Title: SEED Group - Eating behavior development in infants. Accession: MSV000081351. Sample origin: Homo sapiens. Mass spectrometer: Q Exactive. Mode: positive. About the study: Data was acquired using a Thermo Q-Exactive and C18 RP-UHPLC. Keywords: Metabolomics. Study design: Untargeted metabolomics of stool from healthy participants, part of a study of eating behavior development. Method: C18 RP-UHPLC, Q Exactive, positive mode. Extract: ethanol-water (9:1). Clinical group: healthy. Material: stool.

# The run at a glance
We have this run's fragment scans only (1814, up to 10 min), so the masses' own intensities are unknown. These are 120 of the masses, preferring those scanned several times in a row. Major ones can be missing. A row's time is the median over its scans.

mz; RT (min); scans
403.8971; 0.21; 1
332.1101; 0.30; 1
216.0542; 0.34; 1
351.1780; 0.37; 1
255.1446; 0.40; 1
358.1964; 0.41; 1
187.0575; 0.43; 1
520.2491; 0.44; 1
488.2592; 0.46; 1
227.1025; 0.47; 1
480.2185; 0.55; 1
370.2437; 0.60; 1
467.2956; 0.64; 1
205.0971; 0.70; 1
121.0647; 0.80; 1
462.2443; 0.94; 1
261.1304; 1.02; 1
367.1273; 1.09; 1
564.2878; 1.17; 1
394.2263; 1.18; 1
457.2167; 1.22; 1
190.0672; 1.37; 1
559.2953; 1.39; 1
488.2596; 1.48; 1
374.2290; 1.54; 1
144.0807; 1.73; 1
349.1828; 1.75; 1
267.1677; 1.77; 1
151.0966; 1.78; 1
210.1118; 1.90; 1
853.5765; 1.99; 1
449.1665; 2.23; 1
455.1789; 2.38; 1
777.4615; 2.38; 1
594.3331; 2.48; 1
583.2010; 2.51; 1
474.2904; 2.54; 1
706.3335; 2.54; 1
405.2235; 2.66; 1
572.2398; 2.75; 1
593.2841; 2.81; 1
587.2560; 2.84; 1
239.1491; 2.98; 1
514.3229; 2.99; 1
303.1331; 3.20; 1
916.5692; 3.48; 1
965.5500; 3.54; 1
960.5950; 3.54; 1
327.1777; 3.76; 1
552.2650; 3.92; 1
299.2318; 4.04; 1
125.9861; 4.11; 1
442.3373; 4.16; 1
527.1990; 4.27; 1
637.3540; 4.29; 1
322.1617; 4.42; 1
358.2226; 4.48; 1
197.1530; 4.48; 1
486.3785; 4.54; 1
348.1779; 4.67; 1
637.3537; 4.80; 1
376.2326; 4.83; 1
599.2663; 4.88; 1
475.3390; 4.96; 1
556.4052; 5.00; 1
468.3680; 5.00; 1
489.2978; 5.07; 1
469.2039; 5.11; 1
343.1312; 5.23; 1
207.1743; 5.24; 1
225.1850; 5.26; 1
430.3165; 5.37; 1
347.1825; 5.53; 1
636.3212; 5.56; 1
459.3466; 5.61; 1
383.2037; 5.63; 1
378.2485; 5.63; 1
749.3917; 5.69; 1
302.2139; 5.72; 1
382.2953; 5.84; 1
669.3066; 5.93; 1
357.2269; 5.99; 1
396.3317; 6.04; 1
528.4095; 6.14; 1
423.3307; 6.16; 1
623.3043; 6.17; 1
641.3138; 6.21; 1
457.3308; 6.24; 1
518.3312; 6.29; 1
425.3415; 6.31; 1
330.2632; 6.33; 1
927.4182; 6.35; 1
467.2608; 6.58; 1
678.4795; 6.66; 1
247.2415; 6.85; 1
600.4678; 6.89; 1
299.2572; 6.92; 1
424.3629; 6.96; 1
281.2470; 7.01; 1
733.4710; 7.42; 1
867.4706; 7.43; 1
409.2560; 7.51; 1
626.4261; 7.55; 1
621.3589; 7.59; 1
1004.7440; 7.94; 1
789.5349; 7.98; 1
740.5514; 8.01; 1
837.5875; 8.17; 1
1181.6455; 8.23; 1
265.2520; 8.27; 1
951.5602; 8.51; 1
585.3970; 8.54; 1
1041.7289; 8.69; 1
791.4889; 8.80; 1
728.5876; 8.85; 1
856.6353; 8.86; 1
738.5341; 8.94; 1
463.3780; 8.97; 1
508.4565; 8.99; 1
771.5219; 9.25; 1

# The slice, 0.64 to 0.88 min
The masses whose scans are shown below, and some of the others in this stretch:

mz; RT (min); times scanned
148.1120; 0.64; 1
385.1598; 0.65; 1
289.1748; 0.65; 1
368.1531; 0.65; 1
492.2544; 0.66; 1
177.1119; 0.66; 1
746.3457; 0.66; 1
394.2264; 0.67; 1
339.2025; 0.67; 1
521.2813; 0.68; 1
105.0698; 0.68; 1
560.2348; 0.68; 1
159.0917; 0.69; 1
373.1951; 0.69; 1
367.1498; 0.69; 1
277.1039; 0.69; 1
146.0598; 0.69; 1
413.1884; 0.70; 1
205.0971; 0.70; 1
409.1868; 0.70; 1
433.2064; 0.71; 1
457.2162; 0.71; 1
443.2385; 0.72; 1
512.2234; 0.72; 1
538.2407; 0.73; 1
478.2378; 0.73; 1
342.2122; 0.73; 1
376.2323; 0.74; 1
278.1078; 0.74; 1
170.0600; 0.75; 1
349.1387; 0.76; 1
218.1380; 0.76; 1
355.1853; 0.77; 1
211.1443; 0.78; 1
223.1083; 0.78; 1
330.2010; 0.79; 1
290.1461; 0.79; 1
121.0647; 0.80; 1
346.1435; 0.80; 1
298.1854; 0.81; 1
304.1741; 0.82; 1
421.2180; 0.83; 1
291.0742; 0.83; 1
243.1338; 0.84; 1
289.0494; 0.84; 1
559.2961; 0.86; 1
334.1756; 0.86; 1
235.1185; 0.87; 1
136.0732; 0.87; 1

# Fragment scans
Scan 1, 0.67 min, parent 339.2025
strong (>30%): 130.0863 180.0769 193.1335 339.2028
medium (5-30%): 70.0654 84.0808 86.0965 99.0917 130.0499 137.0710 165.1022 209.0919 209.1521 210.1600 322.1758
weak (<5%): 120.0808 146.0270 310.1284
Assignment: Best ion formula, uncertain: C16H27N4O4+. (p = 0.69).
Assigned peaks: 70.0654 C4H8N+; 84.0808 C5H10N+; 86.0965 C5H12N+; 99.0917 C5H11N2+; 120.0808 C8H10N+; 130.0499 C5H8NO3+; 130.0863 C6H12NO2+; 137.0710 C7H9N2O+; 165.1022 C9H13N2O+; 180.0769 C8H10N3O2+; 193.1335 C11H17N2O+; 209.0919 C10H13N2O3+; 209.1521 C11H19N3O+•; 210.1600 C11H20N3O+; 322.1758 C16H24N3O4+ (loss of NH3); 339.2028 C16H27N4O4+ precursor

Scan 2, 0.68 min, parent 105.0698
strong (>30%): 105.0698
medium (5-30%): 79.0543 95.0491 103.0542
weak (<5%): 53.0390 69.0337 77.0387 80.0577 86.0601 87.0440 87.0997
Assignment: The ion is C8H9+.

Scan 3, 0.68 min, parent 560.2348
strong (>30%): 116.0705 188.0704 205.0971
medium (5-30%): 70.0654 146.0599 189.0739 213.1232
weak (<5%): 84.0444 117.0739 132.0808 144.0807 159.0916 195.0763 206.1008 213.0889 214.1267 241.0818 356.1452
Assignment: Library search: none. No confident formula. By mass alone: 116.0705 C5H10NO2+, 70.0654 C4H8N+.

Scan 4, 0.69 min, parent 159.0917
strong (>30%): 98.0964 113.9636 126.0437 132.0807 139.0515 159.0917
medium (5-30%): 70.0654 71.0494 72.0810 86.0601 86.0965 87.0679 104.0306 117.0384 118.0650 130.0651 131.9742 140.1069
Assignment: Best ion formula, uncertain: C10H11N2+. This scan alone may not settle the call. Some main peaks are unassigned, so the spectrum may be mixed.

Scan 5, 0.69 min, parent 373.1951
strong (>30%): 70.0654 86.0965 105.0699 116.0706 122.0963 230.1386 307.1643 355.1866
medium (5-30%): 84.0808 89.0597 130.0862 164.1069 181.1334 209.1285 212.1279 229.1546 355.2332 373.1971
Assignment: The ion is C17H29N2O7+. (p = 0.99).
Assigned peaks: 70.0654 C4H8N+; 84.0808 C5H10N+; 86.0965 C5H12N+; 89.0597 C4H9O2+; 105.0699 C8H9+; 116.0706 C5H10NO2+; 122.0963 C8H12N+; 130.0862 C6H12NO2+; 164.1069 C10H14NO+; 181.1334 C10H17N2O+; 209.1285 C11H17N2O2+; 212.1279 C11H18NO3+; 229.1546 C11H21N2O3+; 230.1386 C11H20NO4+; 307.1643 C16H23N2O4+; 355.1866 C17H27N2O6+ (loss of H2O); 373.1971 C17H29N2O7+ precursor

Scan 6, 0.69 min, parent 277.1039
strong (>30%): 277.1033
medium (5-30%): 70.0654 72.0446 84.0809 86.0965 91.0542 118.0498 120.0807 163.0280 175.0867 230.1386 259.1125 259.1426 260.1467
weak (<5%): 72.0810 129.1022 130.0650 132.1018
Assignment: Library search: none. No confident formula. By mass alone: 132.1018 C6H14NO2+, 130.0650 C9H8N+, 129.1022 C6H13N2O+, 120.0807 C8H10N+, 118.0498 C4H8NO3+, 91.0542 C7H7+, 86.0965 C5H12N+, 84.0809 C5H10N+, 72.0810 C4H10N+, 72.0446 C3H6NO+, 70.0654 C4H8N+.

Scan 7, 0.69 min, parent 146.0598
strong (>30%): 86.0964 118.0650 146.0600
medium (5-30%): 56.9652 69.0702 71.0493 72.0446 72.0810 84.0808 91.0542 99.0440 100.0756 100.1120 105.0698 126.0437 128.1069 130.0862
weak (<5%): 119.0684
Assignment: The ion is C9H8NO+. This scan alone may not settle the call.

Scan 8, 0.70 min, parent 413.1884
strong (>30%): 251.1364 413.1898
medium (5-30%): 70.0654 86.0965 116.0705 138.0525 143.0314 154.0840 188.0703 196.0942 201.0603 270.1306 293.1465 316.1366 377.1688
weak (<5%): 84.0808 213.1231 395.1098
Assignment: Ion C17H30N2NaO8+, likely [M+Na]+ of C17H30N2O8; structure open. (p = 0.95).
Assigned peaks: 70.0654 C4H8N+; 84.0808 C5H10N+; 86.0965 C5H12N+; 116.0705 C5H10NO2+; 138.0525 C5H9NNaO2+; 143.0314 C4H8NaO4+; 154.0840 C6H13NNaO2+; 188.0703 C11H10NO2+; 196.0942 C8H15NNaO3+; 201.0603 C5H13O8+; 213.1231 C10H17N2O3+; 251.1364 C11H20N2NaO3+; 270.1306 C11H21NNaO5+; 293.1465 C13H22N2NaO4+; 316.1366 C12H23NNaO7+ (loss of C5H7NO); 413.1898 C17H30N2NaO8+ precursor

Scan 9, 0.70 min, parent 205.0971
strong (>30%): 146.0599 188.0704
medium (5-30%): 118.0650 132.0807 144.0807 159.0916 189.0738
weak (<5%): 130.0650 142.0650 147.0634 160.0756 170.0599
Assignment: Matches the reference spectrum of Tryptophan. Formula C11H12N2O2, ion [M+H]+, structure NC(Cc1c[nH]c2ccccc12)C(=O)O. Ambiguous: O=C(O)CNCc1c[nH]c2ccccc12 fits too.
Assigned peaks: 118.0650 C8H8N+ (loss of C3H5NO2); 130.0650 C9H8N+ (loss of C2H5NO2); 132.0807 C9H10N+ (loss of C2H3NO2); 142.0650 C10H8N+ (loss of CH5NO2); 144.0807 C10H10N+ (loss of CH3NO2); 146.0599 C9H8NO+ (loss of C2H5NO); 159.0916 C10H11N2+ (loss of CH2O2); 160.0756 C10H10NO+ (loss of CH3NO); 170.0599 C11H8NO+ (loss of H2O + NH3); 188.0704 C11H10NO2+ (loss of NH3)

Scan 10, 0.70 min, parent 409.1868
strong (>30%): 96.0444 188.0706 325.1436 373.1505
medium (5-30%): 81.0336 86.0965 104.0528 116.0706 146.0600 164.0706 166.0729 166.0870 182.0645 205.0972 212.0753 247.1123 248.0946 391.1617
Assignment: Comes out with scan 9, and the two masses fit one molecule, C11H12N2O2, as [M+H]+ there and [2M+H]+ here. [2M+H]+ of C11H12N2O2, probably Tryptophan, NC(Cc1c[nH]c2ccccc12)C(=O)O. Another ion of the same compound would help confirm this. (p = 0.73).
Assigned peaks: 81.0336 C5H5O+; 86.0965 C5H12N+; 96.0444 C5H6NO+; 116.0706 C5H10NO2+; 146.0600 C9H8NO+; 164.0706 C9H10NO2+; 166.0870 C9H12NO2+; 188.0706 C11H10NO2+; 205.0972 C11H13N2O2+; 247.1123 C18H15O+; 248.0946 C16H12N2O+•

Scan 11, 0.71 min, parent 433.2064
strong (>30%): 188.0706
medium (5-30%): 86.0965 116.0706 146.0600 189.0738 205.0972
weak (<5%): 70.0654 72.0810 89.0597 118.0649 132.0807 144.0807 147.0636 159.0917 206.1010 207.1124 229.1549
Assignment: Ion C21H29N4O6+, likely [M+H]+ of C21H28N4O6; structure open. (p = 0.97).
Assigned peaks: 86.0965 C5H12N+; 116.0706 C5H10NO2+; 146.0600 C9H8NO+; 188.0706 C11H10NO2+; 205.0972 C11H13N2O2+

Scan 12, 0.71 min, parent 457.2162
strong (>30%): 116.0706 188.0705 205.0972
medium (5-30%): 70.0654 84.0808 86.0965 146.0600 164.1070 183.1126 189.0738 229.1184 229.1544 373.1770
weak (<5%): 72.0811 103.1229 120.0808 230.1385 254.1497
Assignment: Ion C21H33N2O9+, likely [M+H]+ of C21H32N2O9; structure open. This scan alone may not settle the call. (p = 0.71).
Assigned peaks: 70.0654 C4H8N+; 72.0811 C4H10N+; 84.0808 C5H10N+; 86.0965 C5H12N+; 116.0706 C5H10NO2+; 146.0600 C9H8NO+; 164.1070 C10H14NO+; 183.1126 C9H15N2O2+; 188.0705 C11H10NO2+; 205.0972 C11H13N2O2+; 229.1184 C10H17N2O4+; 229.1544 C11H21N2O3+; 230.1385 C11H20NO4+; 373.1770 C20H25N2O5+

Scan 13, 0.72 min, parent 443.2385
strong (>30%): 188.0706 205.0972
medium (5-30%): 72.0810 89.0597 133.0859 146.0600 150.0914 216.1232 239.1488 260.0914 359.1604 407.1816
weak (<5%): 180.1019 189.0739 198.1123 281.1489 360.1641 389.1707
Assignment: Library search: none. Candidate ion formulas, none certain: C21H35N2O8+ 0.41. By mass alone: 150.0914 C9H12NO+, 89.0597 C4H9O2+, 72.0810 C4H10N+.

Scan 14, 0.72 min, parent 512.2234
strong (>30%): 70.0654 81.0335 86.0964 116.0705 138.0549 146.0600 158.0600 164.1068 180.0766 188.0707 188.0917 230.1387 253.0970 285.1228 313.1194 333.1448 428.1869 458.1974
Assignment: Best ion formula, uncertain: C23H34N3O10+. This spectrum alone may not be enough to confirm it. (p = 0.55).
Assigned peaks: 70.0654 C4H8N+; 81.0335 C5H5O+; 86.0964 C5H12N+; 116.0705 C5H10NO2+; 138.0549 C7H8NO2+; 146.0600 C9H8NO+; 158.0600 C10H8NO+; 164.1068 C10H14NO+; 180.0766 C8H10N3O2+; 188.0707 C11H10NO2+; 188.0917 C8H14NO4+; 230.1387 C11H20NO4+; 253.0970 C15H13N2O2+; 285.1228 C16H17N2O3+; 333.1448 C17H21N2O5+
Chance of each structure for C23H33N3O10 [M+H]+: O=C(O)C(Cc1ccccc1)NC(=O)C1CCCN1C(=O)C(CO)NCC(=O)C(O)C(O)C(O)CO (in silico) (0.11); something else (0.89)

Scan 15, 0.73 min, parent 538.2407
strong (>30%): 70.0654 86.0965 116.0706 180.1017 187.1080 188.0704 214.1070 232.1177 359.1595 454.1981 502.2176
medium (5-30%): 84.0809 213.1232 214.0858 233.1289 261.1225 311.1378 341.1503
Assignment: Ion C25H36N3O10+, likely [M+H]+ of C25H35N3O10; structure open. (p = 0.97).
Assigned peaks: 70.0654 C4H8N+; 84.0809 C5H10N+; 86.0965 C5H12N+; 116.0706 C5H10NO2+; 180.1017 C10H14NO2+; 187.1080 C8H15N2O3+; 188.0704 C11H10NO2+; 213.1232 C10H17N2O3+; 214.0858 C13H12NO2+; 214.1070 C10H16NO4+; 232.1177 C10H18NO5+; 233.1289 C13H17N2O2+; 261.1225 C14H17N2O3+; 311.1378 C18H19N2O3+; 341.1503 C19H21N2O4+; 359.1595 C19H23N2O5+; 454.1981 C24H28N3O6+; 502.2176 C25H32N3O8+ (loss of 2 H2O)
Chance of each structure for C25H35N3O10 [M+H]+: O=C(CN1CCCC1C(=O)NC(Cc1ccc(O)cc1)C(=O)N1CCCC1C(=O)O)C(O)C(O)C(O)CO (in silico) (0.08); O=C(CNC(Cc1ccc(O)cc1)C(=O)N1CCCC1C(=O)N1CCCC1C(=O)O)C(O)C(O)C(O)CO (in silico) (0.03); something else (0.89)

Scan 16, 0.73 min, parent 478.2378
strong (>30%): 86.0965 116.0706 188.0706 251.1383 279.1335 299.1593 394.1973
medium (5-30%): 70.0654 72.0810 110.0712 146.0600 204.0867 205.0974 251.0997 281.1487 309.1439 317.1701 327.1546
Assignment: Ion C20H36N3O10+, likely [M+H]+ of C20H35N3O10; structure open. (p = 0.93).
Assigned peaks: 70.0654 C4H8N+; 72.0810 C4H10N+; 86.0965 C5H12N+; 110.0712 C5H8N3+; 116.0706 C5H10NO2+; 146.0600 C9H8NO+; 188.0706 C11H10NO2+; 204.0867 C8H14NO5+; 205.0974 C11H13N2O2+; 251.1383 C13H19N2O3+; 281.1487 C14H21N2O4+; 299.1593 C14H23N2O5+; 317.1701 C14H25N2O6+; 327.1546 C15H23N2O6+; 394.1973 C19H28N3O6+
Chance of each structure for C20H35N3O10 [M+H]+: CC(C)C(NC(=O)C(NCC(=O)C(O)C(O)C(O)CO)C(C)O)C(=O)N1CCCC1C(=O)O (in silico) (0.09); CC(C)C(NCC(=O)C(O)C(O)C(O)CO)C(=O)NC(C(=O)N1CCCC1C(=O)O)C(C)O (in silico) (0.03); something else (0.88)

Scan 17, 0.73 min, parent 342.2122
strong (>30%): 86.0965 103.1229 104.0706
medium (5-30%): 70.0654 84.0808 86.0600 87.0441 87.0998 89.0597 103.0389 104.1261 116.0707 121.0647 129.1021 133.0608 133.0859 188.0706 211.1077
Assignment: Best ion formula, uncertain: C14H32NO8+. (p = 0.74).
Assigned peaks: 87.0441 C4H7O2+; 89.0597 C4H9O2+; 103.0389 C4H7O3+; 121.0647 C8H9O+

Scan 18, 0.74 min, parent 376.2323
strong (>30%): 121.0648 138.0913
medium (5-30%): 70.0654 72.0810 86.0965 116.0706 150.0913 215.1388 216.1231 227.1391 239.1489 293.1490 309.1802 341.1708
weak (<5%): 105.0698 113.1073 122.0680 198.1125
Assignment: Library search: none. Candidate ion formulas, none certain: C18H34NO7+ 0.23. By mass alone: 150.0913 C9H12NO+, 138.0913 C8H12NO+, 121.0648 C8H9O+, 116.0706 C5H10NO2+, 86.0965 C5H12N+, 72.0810 C4H10N+, 70.0654 C4H8N+.

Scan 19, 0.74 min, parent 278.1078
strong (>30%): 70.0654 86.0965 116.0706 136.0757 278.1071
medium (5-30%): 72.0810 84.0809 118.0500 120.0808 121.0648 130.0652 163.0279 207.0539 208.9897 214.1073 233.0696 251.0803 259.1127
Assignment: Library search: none. No confident formula. By mass alone: 118.0500 C4H8NO3+, 72.0810 C4H10N+, 70.0654 C4H8N+.

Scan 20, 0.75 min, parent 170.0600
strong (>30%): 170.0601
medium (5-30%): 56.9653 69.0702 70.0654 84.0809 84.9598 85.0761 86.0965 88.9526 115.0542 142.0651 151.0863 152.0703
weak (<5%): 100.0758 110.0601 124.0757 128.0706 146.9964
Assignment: Best ion formula, uncertain: C11H8NO+. This scan alone may not settle the call.

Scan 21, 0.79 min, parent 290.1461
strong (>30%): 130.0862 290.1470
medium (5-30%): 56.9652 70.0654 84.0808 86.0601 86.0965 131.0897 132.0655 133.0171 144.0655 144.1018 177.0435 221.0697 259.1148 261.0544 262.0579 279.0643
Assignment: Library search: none. No confident formula. By mass alone: 144.1018 C7H14NO2+, 144.0655 C6H10NO3+, 132.0655 C5H10NO3+, 130.0862 C6H12NO2+, 86.0965 C5H12N+, 86.0601 C4H8NO+, 84.0808 C5H10N+, 70.0654 C4H8N+.

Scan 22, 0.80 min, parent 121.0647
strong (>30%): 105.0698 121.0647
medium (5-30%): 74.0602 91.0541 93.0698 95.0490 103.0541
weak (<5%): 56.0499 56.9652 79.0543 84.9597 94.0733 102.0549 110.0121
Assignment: The ion is C8H9O+.

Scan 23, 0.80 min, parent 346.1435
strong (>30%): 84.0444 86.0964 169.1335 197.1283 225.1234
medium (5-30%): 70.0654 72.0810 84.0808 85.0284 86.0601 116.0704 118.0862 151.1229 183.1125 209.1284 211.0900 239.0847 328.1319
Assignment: Best ion formula, uncertain: C14H24N3O5S+. (p = 0.52).
Assigned peaks: 70.0654 C4H8N+; 72.0810 C4H10N+; 84.0444 C4H6NO+; 84.0808 C5H10N+; 85.0284 C4H5O2+; 86.0601 C4H8NO+; 86.0964 C5H12N+; 116.0704 C5H10NO2+; 118.0862 C5H12NO2+; 151.1229 C9H15N2+; 169.1335 C9H17N2O+; 183.1125 C9H15N2O2+; 197.1283 C10H17N2O2+; 209.1284 C11H17N2O2+; 211.0900 C10H15N2OS+; 225.1234 C11H17N2O3+; 239.0847 C11H15N2O2S+; 328.1319 C14H22N3O4S+ (loss of H2O)

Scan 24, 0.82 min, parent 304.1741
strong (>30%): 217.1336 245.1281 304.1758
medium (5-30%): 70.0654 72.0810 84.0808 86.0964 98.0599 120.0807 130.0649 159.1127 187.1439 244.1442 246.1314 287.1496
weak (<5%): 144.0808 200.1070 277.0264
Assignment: Likely N=C(N)NCCCC1NC(=O)C(Cc2ccccc2)NC1=O or a close isomer (C15H21N5O2, [M+H]+). (p = 0.74).
Assigned peaks: 70.0654 C4H8N+; 72.0810 C4H10N+; 84.0808 C5H10N+; 86.0964 C5H12N+; 98.0599 C5H8NO+; 120.0807 C8H10N+; 130.0649 C9H8N+; 144.0808 C10H10N+; 159.1127 C7H15N2O2+; 187.1439 C9H19N2O2+; 200.1070 C13H14NO+; 217.1336 C13H17N2O+ (loss of C2H5N3O); 244.1442 C14H18N3O+ (loss of CH4N2O); 245.1281 C14H17N2O2+ (loss of CH5N3); 287.1496 C15H19N4O2+ (loss of NH3); 304.1758 C15H22N5O2+ precursor

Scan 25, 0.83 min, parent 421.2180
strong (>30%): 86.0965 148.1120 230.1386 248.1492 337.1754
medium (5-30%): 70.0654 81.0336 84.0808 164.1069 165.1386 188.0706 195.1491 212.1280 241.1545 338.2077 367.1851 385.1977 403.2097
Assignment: Ion C18H33N2O9+, likely [M+H]+ of C18H32N2O9; structure open. This scan alone may not settle the call. (p = 0.71).
Assigned peaks: 70.0654 C4H8N+; 81.0336 C5H5O+; 84.0808 C5H10N+; 86.0965 C5H12N+; 148.1120 C10H14N+; 164.1069 C10H14NO+; 165.1386 C10H17N2+; 188.0706 C11H10NO2+; 195.1491 C11H19N2O+; 212.1280 C11H18NO3+; 230.1386 C11H20NO4+; 241.1545 C12H21N2O3+; 248.1492 C11H22NO5+; 337.1754 C17H25N2O5+; 367.1851 C18H27N2O6+ (loss of 3 H2O); 385.1977 C18H29N2O7+ (loss of 2 H2O)

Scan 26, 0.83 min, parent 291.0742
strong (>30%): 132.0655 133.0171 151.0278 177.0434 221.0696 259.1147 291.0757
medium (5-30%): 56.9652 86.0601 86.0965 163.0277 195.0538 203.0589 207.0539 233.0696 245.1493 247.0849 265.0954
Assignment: Reads as calcium adduct ion (CaC10H19O7+). (p = 0.53)

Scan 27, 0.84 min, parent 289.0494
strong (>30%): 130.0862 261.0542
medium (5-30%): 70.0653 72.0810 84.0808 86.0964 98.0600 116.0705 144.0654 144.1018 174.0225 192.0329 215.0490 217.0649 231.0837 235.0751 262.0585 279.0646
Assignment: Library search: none. Candidate ion formulas, none certain: C12H15Cl2N2O2+ 0.44; C10H13N2O6S+ 0.16. Precursor loses CO to 261.0542. By mass alone: 144.0654 C6H10NO3+, 130.0862 C6H12NO2+, 116.0705 C5H10NO2+, 98.0600 C5H8NO+, 86.0964 C5H12N+, 84.0808 C5H10N+, 72.0810 C4H10N+, 70.0653 C4H8N+.

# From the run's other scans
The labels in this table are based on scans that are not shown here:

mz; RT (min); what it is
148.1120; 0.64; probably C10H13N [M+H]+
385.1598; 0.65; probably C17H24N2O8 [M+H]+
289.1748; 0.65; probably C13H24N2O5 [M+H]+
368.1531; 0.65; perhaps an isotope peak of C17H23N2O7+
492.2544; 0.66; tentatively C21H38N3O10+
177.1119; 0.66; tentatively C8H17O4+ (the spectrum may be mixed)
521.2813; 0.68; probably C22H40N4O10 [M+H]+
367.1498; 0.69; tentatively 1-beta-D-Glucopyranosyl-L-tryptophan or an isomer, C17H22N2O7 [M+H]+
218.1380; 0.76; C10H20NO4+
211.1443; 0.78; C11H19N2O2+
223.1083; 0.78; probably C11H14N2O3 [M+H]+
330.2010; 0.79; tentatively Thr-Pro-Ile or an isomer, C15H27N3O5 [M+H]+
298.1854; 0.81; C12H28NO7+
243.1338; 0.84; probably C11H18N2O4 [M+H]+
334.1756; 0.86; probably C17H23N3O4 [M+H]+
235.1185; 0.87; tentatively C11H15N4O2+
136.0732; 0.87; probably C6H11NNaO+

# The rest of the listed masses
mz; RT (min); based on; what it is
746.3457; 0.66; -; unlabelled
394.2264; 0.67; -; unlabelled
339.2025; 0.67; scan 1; tentatively C16H27N4O4+
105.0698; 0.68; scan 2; probably C8H9+
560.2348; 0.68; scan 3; unlabelled
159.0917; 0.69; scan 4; tentatively C10H11N2+ (the spectrum may be mixed)
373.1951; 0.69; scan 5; C17H29N2O7+
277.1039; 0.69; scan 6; unlabelled
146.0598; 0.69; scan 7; probably C9H8NO+
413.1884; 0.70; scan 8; probably C17H30N2O8 [M+Na]+
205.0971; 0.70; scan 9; putatively Tryptophan or an isomer, C11H12N2O2 [M+H]+
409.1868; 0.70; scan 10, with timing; probably [2M+H]+ of the molecule that gives 205.0971 (putatively Tryptophan or an isomer)
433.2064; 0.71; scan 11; probably C21H28N4O6 [M+H]+
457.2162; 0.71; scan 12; probably C21H32N2O9 [M+H]+
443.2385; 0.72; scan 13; unlabelled
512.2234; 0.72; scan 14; tentatively C23H34N3O10+
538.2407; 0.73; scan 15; probably C25H35N3O10 [M+H]+
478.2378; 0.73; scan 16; probably C20H35N3O10 [M+H]+
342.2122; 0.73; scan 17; tentatively C14H32NO8+
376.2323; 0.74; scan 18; unlabelled
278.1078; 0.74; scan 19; unlabelled
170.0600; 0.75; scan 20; tentatively C11H8NO+
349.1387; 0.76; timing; probably [M+H-H2O]+ of the molecule that gives 367.1498 (tentatively 1-beta-D-Glucopyranosyl-L-tryptophan or an isomer)
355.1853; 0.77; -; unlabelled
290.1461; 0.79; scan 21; unlabelled
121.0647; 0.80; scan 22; probably C8H9O+
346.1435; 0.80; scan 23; tentatively C14H24N3O5S+
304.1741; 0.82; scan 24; likely N=C(N)NCCCC1NC(=O)C(Cc2ccccc2)NC1=O or an isomer, C15H21N5O2 [M+H]+
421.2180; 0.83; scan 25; probably C18H32N2O9 [M+H]+
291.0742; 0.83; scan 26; probably a calcium adduct ion
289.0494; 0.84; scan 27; unlabelled
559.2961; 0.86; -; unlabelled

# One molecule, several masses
- At 0.69 min, 2 masses probably come from one molecule, tentatively 1-beta-D-Glucopyranosyl-L-tryptophan or an isomer (C17H22N2O7): 367.1498 [M+H]+ and 349.1387 [M+H-H2O]+.
- At 0.70 min, 2 masses probably come from one molecule, putatively Tryptophan or an isomer (C11H12N2O2): 205.0971 [M+H]+ and 409.1868 [2M+H]+.